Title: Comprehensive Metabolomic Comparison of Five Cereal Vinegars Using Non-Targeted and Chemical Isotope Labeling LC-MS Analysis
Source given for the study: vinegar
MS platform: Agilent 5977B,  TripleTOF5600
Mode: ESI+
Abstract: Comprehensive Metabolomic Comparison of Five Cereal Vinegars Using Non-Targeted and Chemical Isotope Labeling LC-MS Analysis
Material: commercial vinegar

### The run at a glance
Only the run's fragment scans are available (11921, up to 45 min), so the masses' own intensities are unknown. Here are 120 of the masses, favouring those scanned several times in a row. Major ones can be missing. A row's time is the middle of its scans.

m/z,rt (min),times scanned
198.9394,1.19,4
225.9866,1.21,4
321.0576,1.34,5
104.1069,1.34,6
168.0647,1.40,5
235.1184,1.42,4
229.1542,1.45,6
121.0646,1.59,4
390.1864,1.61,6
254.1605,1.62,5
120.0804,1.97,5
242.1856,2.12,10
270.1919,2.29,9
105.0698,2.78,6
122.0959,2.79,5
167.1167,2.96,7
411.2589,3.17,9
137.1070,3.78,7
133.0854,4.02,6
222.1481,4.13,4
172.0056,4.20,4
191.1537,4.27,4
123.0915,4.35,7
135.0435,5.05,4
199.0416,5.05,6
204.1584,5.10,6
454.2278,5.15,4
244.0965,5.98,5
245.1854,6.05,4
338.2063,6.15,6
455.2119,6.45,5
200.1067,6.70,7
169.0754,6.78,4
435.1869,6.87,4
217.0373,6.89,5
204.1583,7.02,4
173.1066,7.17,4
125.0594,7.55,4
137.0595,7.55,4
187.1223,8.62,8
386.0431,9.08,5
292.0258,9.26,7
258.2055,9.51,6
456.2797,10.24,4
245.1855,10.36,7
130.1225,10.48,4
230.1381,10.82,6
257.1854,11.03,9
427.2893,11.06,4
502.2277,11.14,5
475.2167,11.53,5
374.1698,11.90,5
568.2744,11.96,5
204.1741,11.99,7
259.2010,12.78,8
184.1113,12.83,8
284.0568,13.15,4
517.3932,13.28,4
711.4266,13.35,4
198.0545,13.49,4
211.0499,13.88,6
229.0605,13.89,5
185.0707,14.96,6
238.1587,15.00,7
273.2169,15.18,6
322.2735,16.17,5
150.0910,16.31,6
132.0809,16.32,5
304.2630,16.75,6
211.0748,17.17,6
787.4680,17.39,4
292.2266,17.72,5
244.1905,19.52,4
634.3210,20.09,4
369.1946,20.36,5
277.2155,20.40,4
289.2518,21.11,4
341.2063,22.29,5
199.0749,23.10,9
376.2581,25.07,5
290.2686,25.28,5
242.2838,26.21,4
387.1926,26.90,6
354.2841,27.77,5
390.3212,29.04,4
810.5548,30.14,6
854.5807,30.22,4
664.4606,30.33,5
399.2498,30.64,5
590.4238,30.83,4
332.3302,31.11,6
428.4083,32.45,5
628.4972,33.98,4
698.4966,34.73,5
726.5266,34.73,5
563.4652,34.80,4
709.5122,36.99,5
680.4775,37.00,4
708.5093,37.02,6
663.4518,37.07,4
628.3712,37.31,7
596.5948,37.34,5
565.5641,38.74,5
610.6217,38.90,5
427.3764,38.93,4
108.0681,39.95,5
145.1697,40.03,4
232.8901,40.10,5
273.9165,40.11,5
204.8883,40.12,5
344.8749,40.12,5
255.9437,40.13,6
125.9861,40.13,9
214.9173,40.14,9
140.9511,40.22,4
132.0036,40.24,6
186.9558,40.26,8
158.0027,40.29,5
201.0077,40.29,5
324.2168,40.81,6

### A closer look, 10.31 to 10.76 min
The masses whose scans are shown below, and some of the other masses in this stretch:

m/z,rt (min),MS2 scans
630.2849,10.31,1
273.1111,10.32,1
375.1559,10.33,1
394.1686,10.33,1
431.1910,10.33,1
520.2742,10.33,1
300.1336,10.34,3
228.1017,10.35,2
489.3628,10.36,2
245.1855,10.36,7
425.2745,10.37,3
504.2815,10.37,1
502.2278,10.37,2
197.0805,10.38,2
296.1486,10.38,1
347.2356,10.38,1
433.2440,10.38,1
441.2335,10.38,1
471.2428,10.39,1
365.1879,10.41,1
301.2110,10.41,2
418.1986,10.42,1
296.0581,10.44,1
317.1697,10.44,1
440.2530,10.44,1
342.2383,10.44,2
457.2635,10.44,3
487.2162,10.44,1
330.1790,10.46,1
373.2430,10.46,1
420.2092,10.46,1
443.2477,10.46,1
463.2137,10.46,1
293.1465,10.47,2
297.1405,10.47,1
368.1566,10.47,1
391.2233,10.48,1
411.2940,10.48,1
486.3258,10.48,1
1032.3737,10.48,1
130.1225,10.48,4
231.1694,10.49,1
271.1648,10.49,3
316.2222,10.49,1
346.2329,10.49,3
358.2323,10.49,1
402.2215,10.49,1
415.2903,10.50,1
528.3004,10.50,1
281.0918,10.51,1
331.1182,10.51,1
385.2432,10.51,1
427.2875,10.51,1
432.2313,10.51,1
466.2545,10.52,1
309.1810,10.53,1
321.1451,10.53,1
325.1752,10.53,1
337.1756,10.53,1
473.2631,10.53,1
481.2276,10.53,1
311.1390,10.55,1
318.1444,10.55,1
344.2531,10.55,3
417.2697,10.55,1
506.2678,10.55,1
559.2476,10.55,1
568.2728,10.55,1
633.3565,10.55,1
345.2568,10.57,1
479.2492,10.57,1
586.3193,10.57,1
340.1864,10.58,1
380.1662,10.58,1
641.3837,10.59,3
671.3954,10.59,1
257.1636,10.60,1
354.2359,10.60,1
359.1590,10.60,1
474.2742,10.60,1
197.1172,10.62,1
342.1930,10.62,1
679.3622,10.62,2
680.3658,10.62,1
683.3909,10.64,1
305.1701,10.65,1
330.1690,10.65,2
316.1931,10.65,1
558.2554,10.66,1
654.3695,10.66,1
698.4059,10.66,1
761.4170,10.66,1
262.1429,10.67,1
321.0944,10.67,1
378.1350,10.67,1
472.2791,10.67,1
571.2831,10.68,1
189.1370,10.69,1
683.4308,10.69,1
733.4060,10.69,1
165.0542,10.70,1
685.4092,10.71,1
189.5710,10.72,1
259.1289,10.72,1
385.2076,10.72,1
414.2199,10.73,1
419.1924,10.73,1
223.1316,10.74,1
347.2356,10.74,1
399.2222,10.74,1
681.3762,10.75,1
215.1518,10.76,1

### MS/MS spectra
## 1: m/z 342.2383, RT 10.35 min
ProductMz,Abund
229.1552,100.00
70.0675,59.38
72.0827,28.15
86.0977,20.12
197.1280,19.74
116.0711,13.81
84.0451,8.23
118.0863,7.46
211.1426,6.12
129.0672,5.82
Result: Ion C17H32N3O4+, likely [M+H]+ of C17H31N3O4; structure open. (p = 0.80).
Structure candidates for C17H31N3O4 [M+H]+, most likely first: diprotin A, CCC(C)C(N)C(=O)N1CCCC1C(=O)NC(C(=O)O)C(C)CC 0.24; not listed 0.76
Peak formulas, by exact mass: 84.0451 = C4H6NO+; 116.0711 = C5H10NO2+; 118.0863 = C5H12NO2+; 197.1280 = C10H17N2O2+; 229.1552 = C11H21N2O3+

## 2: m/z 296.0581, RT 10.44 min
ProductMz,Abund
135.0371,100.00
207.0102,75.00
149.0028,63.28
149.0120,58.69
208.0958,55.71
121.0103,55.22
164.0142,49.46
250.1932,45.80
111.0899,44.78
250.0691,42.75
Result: Formula: undetermined. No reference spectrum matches.

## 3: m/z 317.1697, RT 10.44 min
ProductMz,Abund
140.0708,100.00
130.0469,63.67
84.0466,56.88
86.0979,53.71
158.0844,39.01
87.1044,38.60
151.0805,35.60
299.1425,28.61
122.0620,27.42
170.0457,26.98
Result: Best ion formula, uncertain: C14H25N2O6+.

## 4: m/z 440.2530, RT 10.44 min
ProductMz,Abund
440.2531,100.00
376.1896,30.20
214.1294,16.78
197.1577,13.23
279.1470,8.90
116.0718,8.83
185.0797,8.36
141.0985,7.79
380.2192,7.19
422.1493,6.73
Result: Fragments with one fitting formula: 116.0718 C5H10NO2+. Formula: undetermined. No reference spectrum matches.

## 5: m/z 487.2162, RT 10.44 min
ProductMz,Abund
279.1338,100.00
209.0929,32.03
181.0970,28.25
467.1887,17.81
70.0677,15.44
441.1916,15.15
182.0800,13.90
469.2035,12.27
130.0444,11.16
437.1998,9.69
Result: Tentative formulas, best first: C25H29F2N4O4+, score 0.22. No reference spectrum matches.

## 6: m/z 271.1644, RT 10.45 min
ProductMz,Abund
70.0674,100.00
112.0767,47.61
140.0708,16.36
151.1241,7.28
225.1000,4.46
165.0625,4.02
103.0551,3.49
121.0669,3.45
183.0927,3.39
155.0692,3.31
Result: The ion is C13H23N2O4+. This scan alone may not settle the call. Much of the strong signal is not assigned to this ion.

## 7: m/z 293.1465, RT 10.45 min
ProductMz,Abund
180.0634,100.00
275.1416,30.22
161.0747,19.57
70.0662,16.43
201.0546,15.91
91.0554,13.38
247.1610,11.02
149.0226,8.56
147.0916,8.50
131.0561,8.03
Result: Best ion formula, uncertain: C13H22N2NaO4+. (p = 0.57).
Peak formulas, by exact mass: 70.0662 = C4H8N+; 91.0554 = C7H7+; 147.0916 = C9H11N2+; 149.0226 = C8H5O3+; 180.0634 = C7H11NNaO3+

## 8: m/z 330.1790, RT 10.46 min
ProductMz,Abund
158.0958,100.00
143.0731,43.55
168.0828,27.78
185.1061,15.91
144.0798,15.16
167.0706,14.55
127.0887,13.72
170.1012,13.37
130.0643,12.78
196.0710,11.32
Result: Ion C18H24N3O3+, likely [M+H]+ of C18H23N3O3; structure open. (p = 0.98).
Structure candidates for C18H23N3O3 [M+H]+, most likely first: CC1NC(C(=O)NC(C(=O)O)C(C)C)Cc2c1[nH]c1ccccc21 (in silico) 0.13; not listed 0.87
Peak formulas, by exact mass: 130.0643 = C9H8N+; 143.0731 = C10H9N+•; 144.0798 = C10H10N+; 158.0958 = C11H12N+; 167.0706 = C9H11O3+; 196.0710 = C8H10N3O3+

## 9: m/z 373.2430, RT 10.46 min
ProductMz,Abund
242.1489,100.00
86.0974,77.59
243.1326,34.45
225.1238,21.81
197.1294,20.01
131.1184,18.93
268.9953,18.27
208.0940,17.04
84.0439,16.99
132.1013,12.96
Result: Tentatively Gln-Leu-Ile, CCC(C)C(NC(=O)C(CC(C)C)NC(=O)C(N)CCC(N)=O)C(=O)O or a related isomer (C17H32N4O5, [M+H]+). (p = 0.51).
Peak formulas, by exact mass: 84.0439 = C4H6NO+; 86.0974 = C5H12N+; 131.1184 = C6H15N2O+; 132.1013 = C6H14NO2+; 197.1294 = C10H17N2O2+; 208.0940 = C6H14N3O5+; 225.1238 = C11H17N2O3+; 242.1489 = C11H20N3O3+; 243.1326 = C11H19N2O4+

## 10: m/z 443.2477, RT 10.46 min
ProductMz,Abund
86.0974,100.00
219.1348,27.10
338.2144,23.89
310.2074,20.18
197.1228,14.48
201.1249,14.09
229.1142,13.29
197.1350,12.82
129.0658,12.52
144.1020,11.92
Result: Fragments with one fitting formula: 129.0658 C5H9N2O2+, 86.0974 C5H12N+. Often a marker: 86.0974 (leucine or isoleucine immonium); isomers are possible. Formula: undetermined. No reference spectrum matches.

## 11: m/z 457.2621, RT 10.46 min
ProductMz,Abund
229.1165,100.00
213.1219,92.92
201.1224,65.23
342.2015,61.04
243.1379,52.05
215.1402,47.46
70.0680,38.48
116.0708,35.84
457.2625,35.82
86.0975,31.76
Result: Fragments with one fitting formula: 116.0708 C5H10NO2+, 86.0975 C5H12N+. Often a marker: 86.0975 (leucine or isoleucine immonium); isomers are possible. Formula: undetermined. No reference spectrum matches.

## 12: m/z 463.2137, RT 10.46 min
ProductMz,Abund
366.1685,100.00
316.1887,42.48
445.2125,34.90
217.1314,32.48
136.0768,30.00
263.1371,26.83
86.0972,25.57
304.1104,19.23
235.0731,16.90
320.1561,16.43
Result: Ion C20H32N4NaO7+, likely [M+Na]+ of C20H32N4O7; structure open. This ion alone may not settle the call. (p = 0.79).
Peak formulas, by exact mass: 86.0972 = C5H12N+; 136.0768 = C8H10NO+; 217.1314 = C11H18N2NaO+; 304.1104 = C9H19N3NaO7+

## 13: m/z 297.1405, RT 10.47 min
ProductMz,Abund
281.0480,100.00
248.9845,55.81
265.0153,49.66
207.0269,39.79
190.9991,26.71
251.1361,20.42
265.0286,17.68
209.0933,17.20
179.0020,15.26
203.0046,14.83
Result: Reads as siloxane background ion. (p = 0.95)

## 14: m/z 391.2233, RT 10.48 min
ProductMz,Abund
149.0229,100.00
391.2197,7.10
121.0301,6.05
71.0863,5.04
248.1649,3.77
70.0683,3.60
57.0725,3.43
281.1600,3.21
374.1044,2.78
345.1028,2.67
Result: Best ion formula, uncertain: C24H32NaO3+. (p = 0.61).
Peak formulas, by exact mass: 71.0863 = C5H11+; 149.0229 = C8H5O3+

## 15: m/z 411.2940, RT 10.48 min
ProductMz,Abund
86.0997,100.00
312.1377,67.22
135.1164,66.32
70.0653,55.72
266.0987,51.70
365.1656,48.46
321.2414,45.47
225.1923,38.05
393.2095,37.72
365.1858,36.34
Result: Fragments with one fitting formula: 135.1164 C10H15+, 70.0653 C4H8N+. Often a marker: 70.0653 (proline immonium); isomers are possible. Formula: undetermined. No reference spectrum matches.

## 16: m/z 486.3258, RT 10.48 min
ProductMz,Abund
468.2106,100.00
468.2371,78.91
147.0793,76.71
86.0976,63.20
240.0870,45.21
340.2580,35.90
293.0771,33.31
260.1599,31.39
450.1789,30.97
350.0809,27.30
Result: Fragments with one fitting formula: 86.0976 C5H12N+. Often a marker: 86.0976 (leucine or isoleucine immonium); isomers are possible. Formula: undetermined. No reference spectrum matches.

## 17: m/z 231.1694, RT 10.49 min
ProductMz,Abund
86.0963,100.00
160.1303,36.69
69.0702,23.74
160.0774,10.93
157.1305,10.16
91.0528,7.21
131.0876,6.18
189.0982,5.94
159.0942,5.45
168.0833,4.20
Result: Ion C11H23N2O3+, likely [M+H]+ of C11H22N2O3; structure open. (p = 0.86). Class: Carboxylic acids and derivatives.
Peak formulas, by exact mass: 69.0702 = C5H9+; 86.0963 = C5H12N+

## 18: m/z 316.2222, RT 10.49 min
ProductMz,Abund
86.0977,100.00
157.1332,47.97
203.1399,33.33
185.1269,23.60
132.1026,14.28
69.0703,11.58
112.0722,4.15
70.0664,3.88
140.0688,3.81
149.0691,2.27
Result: Ion C15H30N3O4+, likely [M+H]+ of C15H29N3O4; structure open.

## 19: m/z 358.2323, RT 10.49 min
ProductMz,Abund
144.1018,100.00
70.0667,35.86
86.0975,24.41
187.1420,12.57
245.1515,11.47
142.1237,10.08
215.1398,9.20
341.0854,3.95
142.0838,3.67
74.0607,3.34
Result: Ion C17H32N3O5+, likely [M+H]+ of C17H31N3O5; structure open. (p = 0.97). Class: Carboxylic acids and derivatives.
Peak formulas, by exact mass: 86.0975 = C5H12N+; 142.1237 = C8H16NO+; 144.1018 = C7H14NO2+; 215.1398 = C10H19N2O3+; 245.1515 = C11H21N2O4+

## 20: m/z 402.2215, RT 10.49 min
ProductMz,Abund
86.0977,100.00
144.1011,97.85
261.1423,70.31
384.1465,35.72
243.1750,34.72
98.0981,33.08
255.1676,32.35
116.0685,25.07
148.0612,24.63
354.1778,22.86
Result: Formula: undetermined. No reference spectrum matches.

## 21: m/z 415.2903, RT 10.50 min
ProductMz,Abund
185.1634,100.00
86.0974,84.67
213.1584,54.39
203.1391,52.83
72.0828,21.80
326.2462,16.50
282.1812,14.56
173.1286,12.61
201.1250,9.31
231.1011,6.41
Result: Ion C20H39N4O5+, likely [M+H]+ of C20H38N4O5; structure open. (p = 0.95). Class: Polypeptides.
Peak formulas, by exact mass: 86.0974 = C5H12N+; 173.1286 = C8H17N2O2+; 203.1391 = C9H19N2O3+; 213.1584 = C11H21N2O2+; 282.1812 = C14H24N3O3+

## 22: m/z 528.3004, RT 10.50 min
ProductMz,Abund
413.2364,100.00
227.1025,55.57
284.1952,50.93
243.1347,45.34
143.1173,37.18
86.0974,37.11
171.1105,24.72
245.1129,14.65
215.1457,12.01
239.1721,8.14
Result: Ion C24H42N5O8+, likely [M+H]+ of C24H41N5O8; structure open. (p = 0.97).
Peak formulas, by exact mass: 86.0974 = C5H12N+; 143.1173 = C7H15N2O+; 227.1025 = C10H15N2O4+; 239.1721 = C8H23N4O4+; 243.1347 = C11H19N2O4+; 245.1129 = C10H17N2O5+; 284.1952 = C14H26N3O3+

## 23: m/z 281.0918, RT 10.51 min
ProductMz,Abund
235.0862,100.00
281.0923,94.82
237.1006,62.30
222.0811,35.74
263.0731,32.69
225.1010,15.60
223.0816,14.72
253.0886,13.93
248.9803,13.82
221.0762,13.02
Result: Ion C16H13N2O3+, likely [M+H]+ of C16H12N2O3; structure open.

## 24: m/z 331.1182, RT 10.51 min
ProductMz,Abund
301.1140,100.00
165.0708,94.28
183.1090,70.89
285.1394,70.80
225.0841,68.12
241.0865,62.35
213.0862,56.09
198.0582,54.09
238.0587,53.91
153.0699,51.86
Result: Formula: undetermined. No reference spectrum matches.

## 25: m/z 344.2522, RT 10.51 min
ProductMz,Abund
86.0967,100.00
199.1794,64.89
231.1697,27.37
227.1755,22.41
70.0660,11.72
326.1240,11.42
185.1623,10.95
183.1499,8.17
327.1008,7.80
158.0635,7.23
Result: Ion C17H34N3O4+, likely [M+H]+ of C17H33N3O4; structure open. (p = 0.78).
Structure candidates for C17H33N3O4 [M+H]+, most likely first: Leu-Leu-Val, CC(C)CC(N)C(=O)NC(CC(C)C)C(=O)NC(C(=O)O)C(C)C 0.18; Ile-Ile-Val, CCC(C)C(N)C(=O)NC(C(=O)NC(C(=O)O)C(C)C)C(C)CC 0.06; Ile-Leu-Val, CCC(C)C(N)C(=O)NC(CC(C)C)C(=O)NC(C(=O)O)C(C)C 0.06; Leu-Ile-Val, CCC(C)C(NC(=O)C(N)CC(C)C)C(=O)NC(C(=O)O)C(C)C 0.05; not listed 0.65
Peak formulas, by exact mass: 70.0660 = C4H8N+; 86.0967 = C5H12N+; 183.1499 = C10H19N2O+; 199.1794 = C11H23N2O+; 227.1755 = C12H23N2O2+; 231.1697 = C11H23N2O3+

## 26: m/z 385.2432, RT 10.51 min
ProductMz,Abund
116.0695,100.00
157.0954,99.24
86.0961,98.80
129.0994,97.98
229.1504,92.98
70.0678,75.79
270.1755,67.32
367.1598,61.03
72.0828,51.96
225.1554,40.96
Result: Best ion formula, uncertain: C18H33N4O5+.

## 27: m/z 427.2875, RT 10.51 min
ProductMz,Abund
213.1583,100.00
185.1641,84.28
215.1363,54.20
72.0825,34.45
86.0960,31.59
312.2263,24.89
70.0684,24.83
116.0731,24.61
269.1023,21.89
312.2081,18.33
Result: Fragments with one fitting formula: 86.0960 C5H12N+. Often a marker: 86.0960 (leucine or isoleucine immonium); isomers are possible. Formula: undetermined. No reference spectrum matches.

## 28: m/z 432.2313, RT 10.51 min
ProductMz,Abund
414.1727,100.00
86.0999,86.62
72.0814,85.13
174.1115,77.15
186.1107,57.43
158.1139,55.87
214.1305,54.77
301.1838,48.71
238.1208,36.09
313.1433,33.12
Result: Fragments with one fitting formula: 72.0814 C4H10N+. Formula: undetermined. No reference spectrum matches.

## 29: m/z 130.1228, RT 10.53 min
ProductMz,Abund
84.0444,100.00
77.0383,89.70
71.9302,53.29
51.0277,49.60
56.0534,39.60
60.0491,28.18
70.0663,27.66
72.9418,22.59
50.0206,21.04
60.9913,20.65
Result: Ion C7H16NO+, likely [M+H]+ of C7H15NO; structure open. Much of the strong signal is not assigned to this ion.

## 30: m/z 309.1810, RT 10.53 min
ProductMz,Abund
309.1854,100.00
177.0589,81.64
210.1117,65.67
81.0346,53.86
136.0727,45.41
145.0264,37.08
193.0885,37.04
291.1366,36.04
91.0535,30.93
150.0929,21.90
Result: Fragments with one fitting formula: 81.0346 C5H5O+. Formula: undetermined. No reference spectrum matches.

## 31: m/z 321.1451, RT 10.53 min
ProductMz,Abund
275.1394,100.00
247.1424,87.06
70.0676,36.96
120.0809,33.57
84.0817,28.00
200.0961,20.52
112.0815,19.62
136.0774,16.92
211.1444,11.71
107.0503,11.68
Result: Neutral losses: CH2O2 to 275.1394. Fragments with one fitting formula: 120.0809 C8H10N+, 107.0503 C7H7O+, 84.0817 C5H10N+. Often a marker: 120.0809 (phenylalanine immonium), 84.0817 (lysine or pipecolate immonium); isomers are possible. Formula: undetermined. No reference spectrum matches.

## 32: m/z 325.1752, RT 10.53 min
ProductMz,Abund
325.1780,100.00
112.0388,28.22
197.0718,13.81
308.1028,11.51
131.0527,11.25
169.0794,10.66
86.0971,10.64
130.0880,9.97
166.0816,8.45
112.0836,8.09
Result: Fragments with one fitting formula: 112.0388 C5H6NO2+, 86.0971 C5H12N+. Often a marker: 86.0971 (leucine or isoleucine immonium); isomers are possible. Formula: undetermined. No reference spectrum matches.

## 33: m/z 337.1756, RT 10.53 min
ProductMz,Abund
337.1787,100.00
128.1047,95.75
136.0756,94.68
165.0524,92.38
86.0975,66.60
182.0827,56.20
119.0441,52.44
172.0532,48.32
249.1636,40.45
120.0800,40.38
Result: Ion C17H25N2O5+, likely [M+H]+ of C17H24N2O5; structure open. (p = 0.89). Class: Carboxylic acids and derivatives.
Peak formulas, by exact mass: 86.0975 = C5H12N+; 119.0441 = C3H7N2O3+; 120.0800 = C8H10N+; 136.0756 = C8H10NO+; 172.0532 = C11H8O2+•; 182.0827 = C12H10N2+•; 337.1787 = C17H25N2O5+ precursor

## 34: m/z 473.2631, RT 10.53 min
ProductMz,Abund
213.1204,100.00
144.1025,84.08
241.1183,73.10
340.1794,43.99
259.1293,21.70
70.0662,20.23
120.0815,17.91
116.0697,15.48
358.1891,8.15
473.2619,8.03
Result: Fragments with one fitting formula: 144.1025 C7H14NO2+, 120.0815 C8H10N+, 116.0697 C5H10NO2+, 70.0662 C4H8N+. Often a marker: 120.0815 (phenylalanine immonium), 70.0662 (proline immonium); isomers are possible. Formula: undetermined. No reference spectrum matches.

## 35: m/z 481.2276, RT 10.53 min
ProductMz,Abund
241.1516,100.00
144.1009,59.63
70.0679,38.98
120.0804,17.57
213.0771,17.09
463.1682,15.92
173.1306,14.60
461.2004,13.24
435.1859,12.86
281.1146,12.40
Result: Neutral losses: C2H6O to 435.1859. Fragments with one fitting formula: 120.0804 C8H10N+. Often a marker: 120.0804 (phenylalanine immonium); isomers are possible. Formula: undetermined. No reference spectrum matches.

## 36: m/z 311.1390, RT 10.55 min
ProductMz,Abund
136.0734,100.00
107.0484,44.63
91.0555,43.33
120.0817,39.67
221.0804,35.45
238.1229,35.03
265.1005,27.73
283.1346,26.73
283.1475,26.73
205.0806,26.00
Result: Fragments with one fitting formula: 120.0817 C8H10N+. Often a marker: 120.0817 (phenylalanine immonium); isomers are possible. Formula: undetermined. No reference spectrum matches.

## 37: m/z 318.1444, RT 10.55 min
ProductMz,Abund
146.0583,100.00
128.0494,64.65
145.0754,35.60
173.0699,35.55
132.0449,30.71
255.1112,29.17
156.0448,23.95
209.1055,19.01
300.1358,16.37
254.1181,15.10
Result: Ion C16H20N3O4+, likely [M+H]+ of C16H19N3O4; structure open. (p = 0.84).
Peak formulas, by exact mass: 128.0494 = C9H6N+; 132.0449 = C8H6NO+; 145.0754 = C9H9N2+; 156.0448 = C10H6NO+; 173.0699 = C10H9N2O+; 209.1055 = C11H15NO3+•; 255.1112 = C15H15N2O2+ (loss of CH5NO2); 300.1358 = C16H18N3O3+ (loss of H2O)

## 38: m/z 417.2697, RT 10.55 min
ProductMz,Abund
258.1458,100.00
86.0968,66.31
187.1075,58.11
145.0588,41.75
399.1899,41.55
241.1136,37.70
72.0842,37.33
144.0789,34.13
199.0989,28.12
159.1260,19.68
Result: Best ion formula, uncertain: C19H37N4O6+. This ion alone may not settle the call. (p = 0.84).
Peak formulas, by exact mass: 86.0968 = C5H12N+; 187.1075 = C8H15N2O3+; 199.0989 = C11H11N4+; 241.1136 = C6H17N4O6+; 258.1458 = C11H20N3O4+

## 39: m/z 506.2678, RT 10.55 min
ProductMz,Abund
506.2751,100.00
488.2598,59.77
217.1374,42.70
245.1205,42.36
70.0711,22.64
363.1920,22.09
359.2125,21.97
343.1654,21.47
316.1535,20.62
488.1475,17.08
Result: Neutral losses: H2O to 488.2598. Tentative formulas, best first: C26H40N3O5S+, score 0.10. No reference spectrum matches.

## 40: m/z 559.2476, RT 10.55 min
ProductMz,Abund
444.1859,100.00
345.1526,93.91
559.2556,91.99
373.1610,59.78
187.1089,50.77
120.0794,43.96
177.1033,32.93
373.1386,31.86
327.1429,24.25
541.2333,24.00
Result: Formula: undetermined. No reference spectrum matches.

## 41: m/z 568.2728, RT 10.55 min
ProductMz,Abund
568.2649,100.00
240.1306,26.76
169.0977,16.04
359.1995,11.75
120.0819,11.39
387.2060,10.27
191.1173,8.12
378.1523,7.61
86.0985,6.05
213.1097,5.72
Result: Fragments with one fitting formula: 120.0819 C8H10N+. Often a marker: 120.0819 (phenylalanine immonium); isomers are possible. Formula: undetermined. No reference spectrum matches.

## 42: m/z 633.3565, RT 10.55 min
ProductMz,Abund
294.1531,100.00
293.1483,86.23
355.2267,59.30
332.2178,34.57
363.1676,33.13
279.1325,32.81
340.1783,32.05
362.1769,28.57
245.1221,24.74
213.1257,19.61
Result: Best ion formula, uncertain: C31H49N6O8+. This scan alone may not settle the call. (p = 0.70).
Structure candidates for C31H48N6O8 [M+H]+, most likely first: CC(C)CC(N)C(=O)N1CCCC1C(=O)NC(CCC(N)=O)C(=O)NC(Cc1ccc(O)cc1)C(=O)NC(CC(C)C)C(=O)O 0.05; CCC(C)C(N)C(=O)NC(C(=O)NC(CCC(N)=O)C(=O)N1CCCC1C(=O)NC(Cc1ccc(O)cc1)C(=O)O)C(C)CC (in silico) 0.03; CCC(C)C(N)C(=O)N1CCCC1C(=O)NC(C(=O)NC(CCC(N)=O)C(=O)NC(Cc1ccc(O)cc1)C(=O)O)C(C)CC 0.03; not listed 0.89
Peak formulas, by exact mass: 213.1257 = C13H15N3+•; 332.2178 = C15H30N3O5+; 340.1783 = C18H22N5O2+; 363.1676 = C17H23N4O5+

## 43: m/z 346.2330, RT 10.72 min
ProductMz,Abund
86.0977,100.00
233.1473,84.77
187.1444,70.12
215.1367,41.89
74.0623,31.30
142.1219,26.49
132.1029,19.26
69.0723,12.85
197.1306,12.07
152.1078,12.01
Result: Fragments with one fitting formula: 152.1078 C9H14NO+, 132.1029 C6H14NO2+. Formula: undetermined. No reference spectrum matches.

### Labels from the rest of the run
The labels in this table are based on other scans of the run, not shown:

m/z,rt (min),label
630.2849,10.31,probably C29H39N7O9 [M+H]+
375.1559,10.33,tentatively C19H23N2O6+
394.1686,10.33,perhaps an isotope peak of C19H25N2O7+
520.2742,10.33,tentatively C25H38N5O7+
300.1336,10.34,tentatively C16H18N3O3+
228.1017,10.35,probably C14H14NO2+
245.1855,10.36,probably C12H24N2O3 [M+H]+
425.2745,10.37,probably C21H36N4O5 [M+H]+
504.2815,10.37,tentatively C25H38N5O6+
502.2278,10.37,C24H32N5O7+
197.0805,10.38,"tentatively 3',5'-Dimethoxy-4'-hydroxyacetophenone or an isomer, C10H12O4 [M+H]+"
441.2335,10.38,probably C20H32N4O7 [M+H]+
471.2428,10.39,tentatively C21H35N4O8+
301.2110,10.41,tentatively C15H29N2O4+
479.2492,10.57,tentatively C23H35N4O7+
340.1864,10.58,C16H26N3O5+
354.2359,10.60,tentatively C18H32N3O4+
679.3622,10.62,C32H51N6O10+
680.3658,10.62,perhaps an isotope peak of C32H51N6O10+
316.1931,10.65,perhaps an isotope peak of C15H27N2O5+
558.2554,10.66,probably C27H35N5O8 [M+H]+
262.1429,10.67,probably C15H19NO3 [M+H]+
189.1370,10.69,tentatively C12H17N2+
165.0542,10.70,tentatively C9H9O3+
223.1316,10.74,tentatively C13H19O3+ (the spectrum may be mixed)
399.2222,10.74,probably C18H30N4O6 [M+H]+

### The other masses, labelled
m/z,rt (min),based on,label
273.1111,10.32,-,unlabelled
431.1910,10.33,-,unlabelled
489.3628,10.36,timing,probably [2M+H]+ of the molecule that gives 245.1855 (C12H24N2O3)
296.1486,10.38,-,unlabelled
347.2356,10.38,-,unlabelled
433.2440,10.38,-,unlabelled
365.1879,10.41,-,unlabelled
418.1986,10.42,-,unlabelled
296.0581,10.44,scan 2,unlabelled
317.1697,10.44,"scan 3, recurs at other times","tentatively C14H25N2O6+ (perhaps background, or a peak's tail)"
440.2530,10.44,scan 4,unlabelled
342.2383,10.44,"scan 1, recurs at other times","probably C17H31N3O4 [M+H]+ (perhaps background, or a peak's tail)"
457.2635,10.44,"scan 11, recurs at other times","unlabelled (perhaps background, or a peak's tail)"
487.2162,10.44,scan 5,unlabelled
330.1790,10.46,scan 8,probably C18H23N3O3 [M+H]+
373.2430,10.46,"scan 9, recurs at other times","tentatively Gln-Leu-Ile or an isomer, C17H32N4O5 [M+H]+ (perhaps background, or a peak's tail)"
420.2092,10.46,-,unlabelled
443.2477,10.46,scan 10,unlabelled
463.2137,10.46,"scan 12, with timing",probably [M+Na]+ of the molecule that gives 441.2335 (C20H32N4O7)
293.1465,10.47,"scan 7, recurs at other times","tentatively C13H22N2NaO4+ (perhaps background, or a peak's tail)"
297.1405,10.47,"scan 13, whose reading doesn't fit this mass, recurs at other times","unlabelled (perhaps background, or a peak's tail)"
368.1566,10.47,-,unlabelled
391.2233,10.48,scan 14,tentatively C24H32NaO3+
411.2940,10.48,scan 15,unlabelled
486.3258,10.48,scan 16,unlabelled
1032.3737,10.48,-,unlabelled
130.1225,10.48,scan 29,probably C7H15NO [M+H]+ (the spectrum may be mixed)
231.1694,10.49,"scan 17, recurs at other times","probably C11H22N2O3 [M+H]+ (perhaps background, or a peak's tail)"
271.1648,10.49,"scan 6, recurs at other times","probably C13H23N2O4+ (the spectrum may be mixed) (perhaps background, or a peak's tail)"
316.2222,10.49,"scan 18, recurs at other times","probably C15H29N3O4 [M+H]+ (perhaps background, or a peak's tail)"
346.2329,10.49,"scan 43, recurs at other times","unlabelled (perhaps background, or a peak's tail)"
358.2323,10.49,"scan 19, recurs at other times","probably C17H31N3O5 [M+H]+ (perhaps background, or a peak's tail)"
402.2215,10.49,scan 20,unlabelled
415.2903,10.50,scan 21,probably C20H38N4O5 [M+H]+
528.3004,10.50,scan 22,probably C24H41N5O8 [M+H]+
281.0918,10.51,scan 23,probably C16H12N2O3 [M+H]+
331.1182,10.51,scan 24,unlabelled
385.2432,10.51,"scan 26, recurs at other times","tentatively C18H33N4O5+ (perhaps background, or a peak's tail)"
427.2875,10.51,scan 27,unlabelled
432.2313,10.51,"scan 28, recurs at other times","unlabelled (perhaps background, or a peak's tail)"
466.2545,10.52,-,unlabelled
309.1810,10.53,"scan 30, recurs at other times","unlabelled (perhaps background, or a peak's tail)"
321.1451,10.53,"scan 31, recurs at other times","unlabelled (perhaps background, or a peak's tail)"
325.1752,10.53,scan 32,unlabelled
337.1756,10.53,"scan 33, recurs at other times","probably C17H24N2O5 [M+H]+ (perhaps background, or a peak's tail)"
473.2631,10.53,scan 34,unlabelled
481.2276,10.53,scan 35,unlabelled
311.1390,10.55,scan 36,unlabelled
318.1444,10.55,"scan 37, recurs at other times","probably C16H19N3O4 [M+H]+ (perhaps background, or a peak's tail)"
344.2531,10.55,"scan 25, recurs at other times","probably C17H33N3O4 [M+H]+ (perhaps background, or a peak's tail)"
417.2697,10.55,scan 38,tentatively C19H37N4O6+
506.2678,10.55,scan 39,unlabelled
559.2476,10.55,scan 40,unlabelled
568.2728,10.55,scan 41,unlabelled
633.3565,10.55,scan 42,tentatively C31H49N6O8+
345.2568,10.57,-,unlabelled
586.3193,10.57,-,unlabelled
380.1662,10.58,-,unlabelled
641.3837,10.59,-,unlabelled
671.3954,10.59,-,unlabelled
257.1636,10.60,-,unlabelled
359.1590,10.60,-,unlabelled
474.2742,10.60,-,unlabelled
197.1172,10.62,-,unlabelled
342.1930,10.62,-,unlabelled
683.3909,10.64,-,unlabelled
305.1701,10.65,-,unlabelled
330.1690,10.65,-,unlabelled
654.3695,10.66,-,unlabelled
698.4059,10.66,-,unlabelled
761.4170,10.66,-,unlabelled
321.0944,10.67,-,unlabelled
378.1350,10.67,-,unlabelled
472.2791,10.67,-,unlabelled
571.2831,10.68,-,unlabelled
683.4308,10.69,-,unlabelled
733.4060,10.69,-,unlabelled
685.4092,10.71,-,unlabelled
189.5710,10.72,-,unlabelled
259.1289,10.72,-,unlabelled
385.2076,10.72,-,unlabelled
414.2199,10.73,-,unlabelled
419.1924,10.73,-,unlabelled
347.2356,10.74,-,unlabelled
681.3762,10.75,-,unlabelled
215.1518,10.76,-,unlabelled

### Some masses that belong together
- At 10.36 min, 2 masses probably come from one molecule, C12H24N2O3: 245.1855 [M+H]+ and 489.3628 [2M+H]+.
- At 10.38 min, 2 masses probably come from one molecule, C20H32N4O7: 441.2335 [M+H]+ and 463.2137 [M+Na]+.